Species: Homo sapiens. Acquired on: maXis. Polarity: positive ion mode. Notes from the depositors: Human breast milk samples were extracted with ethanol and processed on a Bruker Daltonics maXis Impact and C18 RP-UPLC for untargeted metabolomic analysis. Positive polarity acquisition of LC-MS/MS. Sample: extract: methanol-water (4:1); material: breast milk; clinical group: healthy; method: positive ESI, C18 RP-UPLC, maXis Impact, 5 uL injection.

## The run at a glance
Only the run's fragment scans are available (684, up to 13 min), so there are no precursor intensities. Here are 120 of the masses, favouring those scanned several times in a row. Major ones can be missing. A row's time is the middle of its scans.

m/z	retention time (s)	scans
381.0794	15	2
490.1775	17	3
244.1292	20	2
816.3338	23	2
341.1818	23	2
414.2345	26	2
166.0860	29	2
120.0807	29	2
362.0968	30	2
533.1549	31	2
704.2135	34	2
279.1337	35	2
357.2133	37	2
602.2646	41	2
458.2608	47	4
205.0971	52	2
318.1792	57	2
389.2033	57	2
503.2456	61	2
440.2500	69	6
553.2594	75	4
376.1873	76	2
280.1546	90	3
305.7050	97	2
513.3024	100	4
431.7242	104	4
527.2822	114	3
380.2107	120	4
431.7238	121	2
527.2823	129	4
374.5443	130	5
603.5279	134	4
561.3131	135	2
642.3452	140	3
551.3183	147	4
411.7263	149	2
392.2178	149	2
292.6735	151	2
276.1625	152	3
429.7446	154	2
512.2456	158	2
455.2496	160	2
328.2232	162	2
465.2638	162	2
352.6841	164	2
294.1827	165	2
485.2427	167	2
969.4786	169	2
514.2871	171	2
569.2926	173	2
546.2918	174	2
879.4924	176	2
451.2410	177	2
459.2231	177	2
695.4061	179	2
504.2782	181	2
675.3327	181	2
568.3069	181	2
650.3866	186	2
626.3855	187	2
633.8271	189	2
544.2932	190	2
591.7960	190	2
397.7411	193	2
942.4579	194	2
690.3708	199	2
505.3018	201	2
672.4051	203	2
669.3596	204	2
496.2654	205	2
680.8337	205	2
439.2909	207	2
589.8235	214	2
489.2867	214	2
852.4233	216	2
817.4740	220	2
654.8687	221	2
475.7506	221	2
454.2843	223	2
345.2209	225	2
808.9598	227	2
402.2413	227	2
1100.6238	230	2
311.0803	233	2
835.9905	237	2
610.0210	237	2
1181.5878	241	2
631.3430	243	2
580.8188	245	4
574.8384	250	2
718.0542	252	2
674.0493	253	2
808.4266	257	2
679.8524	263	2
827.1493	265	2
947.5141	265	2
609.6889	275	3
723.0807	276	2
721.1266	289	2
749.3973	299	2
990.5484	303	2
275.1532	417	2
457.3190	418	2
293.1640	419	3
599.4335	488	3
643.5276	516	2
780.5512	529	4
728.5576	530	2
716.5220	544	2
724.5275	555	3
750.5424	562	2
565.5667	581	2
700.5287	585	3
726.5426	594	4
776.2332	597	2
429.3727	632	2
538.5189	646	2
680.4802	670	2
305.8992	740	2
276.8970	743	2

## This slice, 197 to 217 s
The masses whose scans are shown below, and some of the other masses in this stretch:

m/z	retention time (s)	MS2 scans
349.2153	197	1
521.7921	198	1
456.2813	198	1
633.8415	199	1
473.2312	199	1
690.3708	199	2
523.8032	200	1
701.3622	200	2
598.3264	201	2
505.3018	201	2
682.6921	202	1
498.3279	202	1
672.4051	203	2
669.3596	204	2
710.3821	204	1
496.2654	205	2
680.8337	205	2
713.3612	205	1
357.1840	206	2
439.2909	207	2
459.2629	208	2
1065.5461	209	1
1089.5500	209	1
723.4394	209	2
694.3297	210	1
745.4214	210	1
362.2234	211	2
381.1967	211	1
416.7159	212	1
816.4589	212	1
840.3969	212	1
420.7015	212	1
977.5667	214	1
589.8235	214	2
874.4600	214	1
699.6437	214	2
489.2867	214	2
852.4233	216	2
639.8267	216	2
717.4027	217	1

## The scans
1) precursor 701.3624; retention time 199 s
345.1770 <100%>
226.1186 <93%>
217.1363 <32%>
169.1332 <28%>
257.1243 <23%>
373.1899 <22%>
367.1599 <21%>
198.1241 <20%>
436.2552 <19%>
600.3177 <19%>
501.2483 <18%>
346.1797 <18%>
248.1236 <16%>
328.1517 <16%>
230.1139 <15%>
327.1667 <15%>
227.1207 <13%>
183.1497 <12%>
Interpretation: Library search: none. Formula: undetermined.

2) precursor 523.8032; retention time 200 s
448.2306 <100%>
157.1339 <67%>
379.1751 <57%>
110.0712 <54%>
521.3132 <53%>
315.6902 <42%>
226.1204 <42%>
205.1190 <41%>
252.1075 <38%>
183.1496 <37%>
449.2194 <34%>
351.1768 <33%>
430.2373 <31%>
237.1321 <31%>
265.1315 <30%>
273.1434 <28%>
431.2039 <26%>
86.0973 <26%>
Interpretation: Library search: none. Formula: undetermined. Low-mass fragments fit 157.1339 C8H17N2O+, 110.0712 C5H8N3+.

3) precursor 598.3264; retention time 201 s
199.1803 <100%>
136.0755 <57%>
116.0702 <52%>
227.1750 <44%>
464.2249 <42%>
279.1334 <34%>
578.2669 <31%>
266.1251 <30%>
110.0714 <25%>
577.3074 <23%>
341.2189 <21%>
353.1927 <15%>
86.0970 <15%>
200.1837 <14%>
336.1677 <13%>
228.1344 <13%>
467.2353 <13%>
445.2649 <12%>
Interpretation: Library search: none. Formula: undetermined. Low-mass fragments fit 116.0702 C5H10NO2+, 86.0970 C5H12N+.

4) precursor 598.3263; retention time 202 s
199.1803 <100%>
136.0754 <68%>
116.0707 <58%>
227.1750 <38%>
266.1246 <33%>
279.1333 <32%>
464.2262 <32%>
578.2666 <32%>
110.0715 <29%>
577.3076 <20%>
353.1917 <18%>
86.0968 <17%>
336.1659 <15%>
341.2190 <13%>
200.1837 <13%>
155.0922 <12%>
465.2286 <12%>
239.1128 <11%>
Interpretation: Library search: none. Formula: undetermined. Low-mass fragments fit 155.0922 C6H11N4O+, 116.0707 C5H10NO2+, 86.0968 C5H12N+.

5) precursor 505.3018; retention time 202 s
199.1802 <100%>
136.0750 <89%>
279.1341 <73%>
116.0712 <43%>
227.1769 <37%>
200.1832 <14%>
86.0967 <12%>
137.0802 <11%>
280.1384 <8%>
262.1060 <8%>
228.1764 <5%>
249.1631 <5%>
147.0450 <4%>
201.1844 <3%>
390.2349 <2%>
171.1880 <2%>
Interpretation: Ion C26H41N4O6+, likely [M+H]+ of C26H40N4O6; structure open. (p = 0.99).
Peak assignments: 86.0967 = C5H12N+; 116.0712 = C5H10NO2+; 136.0750 = C8H10NO+; 199.1802 = C11H23N2O+; 249.1631 = C19H21+; 279.1341 = C14H19N2O4+

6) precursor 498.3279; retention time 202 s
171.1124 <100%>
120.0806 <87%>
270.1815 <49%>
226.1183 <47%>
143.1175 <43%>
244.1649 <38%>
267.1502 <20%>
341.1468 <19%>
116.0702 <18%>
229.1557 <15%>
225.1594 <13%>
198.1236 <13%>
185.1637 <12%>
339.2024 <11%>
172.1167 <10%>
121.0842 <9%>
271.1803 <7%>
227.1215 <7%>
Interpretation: Ion formula probably C24H44N5O6+. (p = 0.53).
Peak assignments: 116.0702 = C5H10NO2+; 120.0806 = C8H10N+; 143.1175 = C7H15N2O+; 171.1124 = C8H15N2O2+; 198.1236 = C9H16N3O2+; 225.1594 = C12H21N2O2+; 229.1557 = C11H21N2O3+; 244.1649 = C11H22N3O3+; 267.1502 = C17H19N2O+; 270.1815 = C13H24N3O3+; 271.1803 = C17H23N2O+; 339.2024 = C16H27N4O4+; 341.1468 = C14H21N4O6+

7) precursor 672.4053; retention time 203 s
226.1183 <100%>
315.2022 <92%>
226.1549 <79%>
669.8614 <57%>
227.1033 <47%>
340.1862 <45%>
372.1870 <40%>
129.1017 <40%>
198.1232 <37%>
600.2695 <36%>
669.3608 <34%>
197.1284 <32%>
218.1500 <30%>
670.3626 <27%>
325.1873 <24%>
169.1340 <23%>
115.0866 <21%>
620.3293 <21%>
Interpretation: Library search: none. Formula: undetermined. Low-mass fragments fit 169.1340 C9H17N2O+, 115.0866 C5H11N2O+.

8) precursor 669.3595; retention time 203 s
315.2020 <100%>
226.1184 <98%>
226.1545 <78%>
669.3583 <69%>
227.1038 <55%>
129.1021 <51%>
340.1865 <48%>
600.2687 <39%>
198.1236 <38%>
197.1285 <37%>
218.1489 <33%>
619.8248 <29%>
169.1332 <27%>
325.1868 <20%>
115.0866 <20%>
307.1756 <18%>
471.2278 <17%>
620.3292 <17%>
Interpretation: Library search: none. Formula: undetermined. Low-mass fragments fit 115.0866 C5H11N2O+.

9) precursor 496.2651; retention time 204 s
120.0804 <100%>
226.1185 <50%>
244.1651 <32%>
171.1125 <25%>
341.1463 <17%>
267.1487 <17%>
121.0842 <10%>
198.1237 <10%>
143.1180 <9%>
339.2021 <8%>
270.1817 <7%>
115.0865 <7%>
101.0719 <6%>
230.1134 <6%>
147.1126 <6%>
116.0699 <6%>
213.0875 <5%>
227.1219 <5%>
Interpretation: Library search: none. Candidate ion formulas, none certain: C24H38N3O8+ 0.18. Low-mass fragments fit 147.1126 C6H15N2O2+, 143.1180 C7H15N2O+, 120.0804 C8H10N+, 116.0699 C5H10NO2+, 115.0865 C5H11N2O+.

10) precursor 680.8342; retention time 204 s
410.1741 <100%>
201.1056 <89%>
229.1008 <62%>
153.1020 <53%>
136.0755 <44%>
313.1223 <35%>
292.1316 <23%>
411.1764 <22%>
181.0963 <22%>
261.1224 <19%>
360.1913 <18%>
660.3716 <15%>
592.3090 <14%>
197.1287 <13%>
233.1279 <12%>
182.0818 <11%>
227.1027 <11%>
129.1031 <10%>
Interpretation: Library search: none. Formula: undetermined. Low-mass fragments fit 129.1031 C6H13N2O+.

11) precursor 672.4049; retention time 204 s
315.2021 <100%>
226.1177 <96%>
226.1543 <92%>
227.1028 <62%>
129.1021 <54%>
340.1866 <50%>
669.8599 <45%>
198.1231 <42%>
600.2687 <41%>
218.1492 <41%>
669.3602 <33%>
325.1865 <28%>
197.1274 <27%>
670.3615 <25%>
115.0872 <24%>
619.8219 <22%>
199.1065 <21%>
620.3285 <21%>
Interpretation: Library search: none. Formula: undetermined. Low-mass fragments fit 115.0872 C5H11N2O+.

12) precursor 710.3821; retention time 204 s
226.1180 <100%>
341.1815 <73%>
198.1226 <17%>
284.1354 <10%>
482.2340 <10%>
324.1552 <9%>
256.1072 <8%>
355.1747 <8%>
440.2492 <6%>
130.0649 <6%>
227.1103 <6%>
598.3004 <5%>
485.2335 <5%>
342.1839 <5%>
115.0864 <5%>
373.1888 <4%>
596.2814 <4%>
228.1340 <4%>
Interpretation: Best formula C40H48FN7O4 as [M+H]+; not identified further.
Peak assignments: 115.0864 = C5H11N2O+; 130.0649 = C9H8N+; 228.1340 = C10H18N3O3+; 256.1072 = C14H14N3O2+; 284.1354 = C11H18N5O4+; 324.1552 = C16H18N7O+; 341.1815 = C13H23N7O4+•; 373.1888 = C19H25N4O4+; 440.2492 = C29H31FN3+; 598.3004 = C38H37FN5O+

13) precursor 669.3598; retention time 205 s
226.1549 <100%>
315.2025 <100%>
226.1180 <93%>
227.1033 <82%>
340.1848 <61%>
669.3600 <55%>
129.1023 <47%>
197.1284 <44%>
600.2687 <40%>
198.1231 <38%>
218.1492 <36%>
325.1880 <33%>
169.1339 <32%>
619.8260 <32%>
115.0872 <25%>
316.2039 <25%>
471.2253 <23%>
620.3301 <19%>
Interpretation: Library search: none. Formula: undetermined. Low-mass fragments fit 169.1339 C9H17N2O+, 129.1023 C6H13N2O+, 115.0872 C5H11N2O+.

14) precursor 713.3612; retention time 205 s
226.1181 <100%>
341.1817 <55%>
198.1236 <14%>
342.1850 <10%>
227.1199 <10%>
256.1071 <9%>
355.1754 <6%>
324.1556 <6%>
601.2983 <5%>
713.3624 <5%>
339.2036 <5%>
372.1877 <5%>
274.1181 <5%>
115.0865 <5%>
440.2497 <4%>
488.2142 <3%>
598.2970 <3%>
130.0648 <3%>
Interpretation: Ion C34H49N8O9+, likely [M+H]+ of C34H48N8O9; structure open. (p = 0.95).
Peak assignments: 115.0865 = C5H11N2O+; 198.1236 = C9H16N3O2+; 256.1071 = C14H14N3O2+; 274.1181 = C14H16N3O3+; 372.1877 = C15H26N5O6+; 440.2497 = C20H34N5O6+; 601.2983 = C29H41N6O8+; 713.3624 = C34H49N8O9+ precursor

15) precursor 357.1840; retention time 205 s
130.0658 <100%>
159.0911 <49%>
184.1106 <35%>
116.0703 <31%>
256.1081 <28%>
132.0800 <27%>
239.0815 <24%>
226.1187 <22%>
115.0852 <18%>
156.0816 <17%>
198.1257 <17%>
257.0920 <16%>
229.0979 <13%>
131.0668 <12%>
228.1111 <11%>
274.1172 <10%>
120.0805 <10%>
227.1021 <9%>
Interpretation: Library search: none. Formula: undetermined. Low-mass fragments fit 159.0911 C10H11N2+, 156.0816 C11H10N+, 132.0800 C9H10N+, 130.0658 C9H8N+, 120.0805 C8H10N+, 116.0703 C5H10NO2+.

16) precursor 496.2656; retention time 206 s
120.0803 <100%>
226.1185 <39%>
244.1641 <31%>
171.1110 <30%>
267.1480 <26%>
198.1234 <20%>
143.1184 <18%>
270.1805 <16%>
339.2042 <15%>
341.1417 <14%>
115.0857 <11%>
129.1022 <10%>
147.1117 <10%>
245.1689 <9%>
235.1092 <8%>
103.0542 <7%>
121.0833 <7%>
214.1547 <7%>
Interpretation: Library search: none. Formula: undetermined. Low-mass fragments fit 143.1184 C7H15N2O+, 120.0803 C8H10N+, 103.0542 C8H7+.

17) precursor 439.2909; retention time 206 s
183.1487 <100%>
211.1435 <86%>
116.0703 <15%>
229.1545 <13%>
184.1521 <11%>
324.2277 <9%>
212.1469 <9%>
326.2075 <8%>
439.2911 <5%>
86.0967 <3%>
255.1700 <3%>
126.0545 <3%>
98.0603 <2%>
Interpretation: Ion C22H39N4O5+, likely [M+H]+ of C22H38N4O5; structure open. (p = 0.98).
Chance of each structure for C22H38N4O5 [M+H]+: 7% CC(C)CC(N)C(=O)N1CCCC1C(=O)NC(CC(C)C)C(=O)N1CCCC1C(=O)O (in silico); 4% CCC(C)C(N)C(=O)N1CCCC1C(=O)NC(CC(C)C)C(=O)N1CCCC1C(=O)O (in silico); 3% CCC(C)C(NC(=O)C1CCCN1C(=O)C(N)CC(C)C)C(=O)N1CCCC1C(=O)O (in silico); 86% none of these
Peak assignments: 116.0703 = C5H10NO2+; 183.1487 = C10H19N2O+; 211.1435 = C11H19N2O2+; 229.1545 = C11H21N2O3+; 324.2277 = C17H30N3O3+; 326.2075 = C16H28N3O4+; 439.2911 = C22H39N4O5+ precursor

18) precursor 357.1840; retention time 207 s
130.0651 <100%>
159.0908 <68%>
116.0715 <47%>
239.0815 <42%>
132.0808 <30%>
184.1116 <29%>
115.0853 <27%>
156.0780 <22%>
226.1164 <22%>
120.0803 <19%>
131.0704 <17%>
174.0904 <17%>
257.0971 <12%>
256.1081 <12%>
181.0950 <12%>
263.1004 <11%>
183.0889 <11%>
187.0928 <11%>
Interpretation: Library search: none. Formula: undetermined. Low-mass fragments fit 132.0808 C9H10N+, 130.0651 C9H8N+, 120.0803 C8H10N+, 116.0715 C5H10NO2+.

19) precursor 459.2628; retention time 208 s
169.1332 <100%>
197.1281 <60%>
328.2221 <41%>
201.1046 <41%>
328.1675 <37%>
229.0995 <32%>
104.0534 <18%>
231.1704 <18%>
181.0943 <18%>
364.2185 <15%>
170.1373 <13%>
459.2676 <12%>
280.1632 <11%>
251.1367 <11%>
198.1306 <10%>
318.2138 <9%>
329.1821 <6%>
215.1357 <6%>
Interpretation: Ion C21H39N4O5S+, likely [M+H]+ of C21H38N4O5S; structure open. (p = 0.97). Likely class: Carboxylic acids and derivatives.
Chance of each structure for C21H38N4O5S [M+H]+: 14% CSCCC(N)C(=O)N1CCCC1C(=O)NC(C(=O)NC(CC(C)C)C(=O)O)C(C)C (in silico); 9% CCC(C)C(NC(=O)C(NC(=O)C1CCCN1C(=O)C(N)CCSC)C(C)C)C(=O)O (in silico); 77% none of these
Peak assignments: 104.0534 = C4H10NS+; 169.1332 = C9H17N2O+; 197.1281 = C10H17N2O2+; 229.0995 = C10H17N2O2S+; 231.1704 = C11H23N2O3+; 328.1675 = C15H26N3O3S+; 328.2221 = C16H30N3O4+; 329.1821 = C14H25N4O5+; 364.2185 = C20H32N2O2S+•; 459.2676 = C21H39N4O5S+ precursor

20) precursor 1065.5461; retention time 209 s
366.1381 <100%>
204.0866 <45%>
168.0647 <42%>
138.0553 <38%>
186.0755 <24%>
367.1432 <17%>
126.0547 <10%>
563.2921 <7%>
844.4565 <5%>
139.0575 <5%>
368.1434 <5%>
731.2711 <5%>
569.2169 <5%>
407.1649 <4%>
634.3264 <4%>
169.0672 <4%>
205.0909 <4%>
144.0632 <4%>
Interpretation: Ion formula probably C48H77N10O17+. (p = 0.55).
Peak assignments: 126.0547 = C6H8NO2+; 138.0553 = C7H8NO2+; 168.0647 = C8H10NO3+; 186.0755 = C8H12NO4+; 204.0866 = C8H14NO5+

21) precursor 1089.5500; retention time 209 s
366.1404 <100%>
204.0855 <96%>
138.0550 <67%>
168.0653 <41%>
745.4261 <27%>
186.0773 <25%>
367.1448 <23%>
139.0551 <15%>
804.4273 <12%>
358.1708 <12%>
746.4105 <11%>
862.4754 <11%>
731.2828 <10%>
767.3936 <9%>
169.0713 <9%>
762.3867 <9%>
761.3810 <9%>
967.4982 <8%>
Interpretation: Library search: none. Formula: undetermined. Low-mass fragments fit 139.0551 C11H7+, 138.0550 C7H8NO2+.

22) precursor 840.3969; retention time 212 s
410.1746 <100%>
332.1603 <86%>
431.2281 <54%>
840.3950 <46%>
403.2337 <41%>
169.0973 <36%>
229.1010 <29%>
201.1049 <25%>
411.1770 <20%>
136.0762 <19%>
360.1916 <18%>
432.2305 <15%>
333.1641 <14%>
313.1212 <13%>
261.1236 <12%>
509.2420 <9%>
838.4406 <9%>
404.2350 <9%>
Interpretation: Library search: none. Formula: undetermined. Low-mass fragments fit 169.0973 C8H13N2O2+, 136.0762 C8H10NO+.

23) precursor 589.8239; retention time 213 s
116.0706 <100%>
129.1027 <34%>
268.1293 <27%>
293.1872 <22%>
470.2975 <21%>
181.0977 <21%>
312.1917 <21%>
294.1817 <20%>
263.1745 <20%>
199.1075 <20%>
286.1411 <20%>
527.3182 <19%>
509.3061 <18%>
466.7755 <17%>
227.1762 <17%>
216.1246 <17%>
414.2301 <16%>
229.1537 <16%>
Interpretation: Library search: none. Formula: undetermined. Low-mass fragments fit 129.1027 C6H13N2O+, 116.0706 C5H10NO2+.

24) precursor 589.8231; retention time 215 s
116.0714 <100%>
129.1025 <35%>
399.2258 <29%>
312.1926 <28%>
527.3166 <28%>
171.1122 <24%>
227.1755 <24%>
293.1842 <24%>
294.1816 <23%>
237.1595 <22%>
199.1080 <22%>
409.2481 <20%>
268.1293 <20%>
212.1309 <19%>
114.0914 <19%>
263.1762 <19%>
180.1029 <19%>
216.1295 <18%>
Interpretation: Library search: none. Formula: undetermined. Low-mass fragments fit 129.1025 C6H13N2O+, 116.0714 C5H10NO2+, 114.0914 C6H12NO+.

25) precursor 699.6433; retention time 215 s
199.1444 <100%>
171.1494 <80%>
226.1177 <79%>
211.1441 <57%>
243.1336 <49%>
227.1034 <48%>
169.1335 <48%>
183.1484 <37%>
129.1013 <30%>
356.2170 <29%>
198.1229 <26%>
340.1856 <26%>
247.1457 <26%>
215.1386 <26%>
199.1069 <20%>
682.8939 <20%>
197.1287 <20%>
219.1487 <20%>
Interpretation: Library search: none. Formula: undetermined. Low-mass fragments fit 171.1494 C9H19N2O+.

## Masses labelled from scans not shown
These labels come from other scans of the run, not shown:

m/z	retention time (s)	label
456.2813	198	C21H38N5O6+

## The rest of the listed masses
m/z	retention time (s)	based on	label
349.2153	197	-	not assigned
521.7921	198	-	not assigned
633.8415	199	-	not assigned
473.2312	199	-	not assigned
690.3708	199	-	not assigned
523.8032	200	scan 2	not assigned
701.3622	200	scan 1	not assigned
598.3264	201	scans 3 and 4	not assigned
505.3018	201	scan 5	probably C26H40N4O6 [M+H]+
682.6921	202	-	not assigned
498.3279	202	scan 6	tentatively C24H44N5O6+
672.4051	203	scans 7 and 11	not assigned
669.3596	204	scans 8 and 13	not assigned
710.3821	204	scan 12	probably C40H48FN7O4 [M+H]+
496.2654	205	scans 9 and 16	not assigned
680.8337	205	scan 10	not assigned
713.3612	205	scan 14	probably C34H48N8O9 [M+H]+
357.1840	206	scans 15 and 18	not assigned
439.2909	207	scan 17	probably C22H38N4O5 [M+H]+
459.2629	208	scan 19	probably C21H38N4O5S [M+H]+
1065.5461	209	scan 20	tentatively C48H77N10O17+
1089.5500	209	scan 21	not assigned
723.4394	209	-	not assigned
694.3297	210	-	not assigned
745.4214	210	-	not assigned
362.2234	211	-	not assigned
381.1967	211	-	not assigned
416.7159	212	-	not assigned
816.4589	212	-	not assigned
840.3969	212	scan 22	not assigned
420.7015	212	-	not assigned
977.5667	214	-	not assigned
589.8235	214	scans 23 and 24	not assigned
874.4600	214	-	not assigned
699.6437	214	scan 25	not assigned
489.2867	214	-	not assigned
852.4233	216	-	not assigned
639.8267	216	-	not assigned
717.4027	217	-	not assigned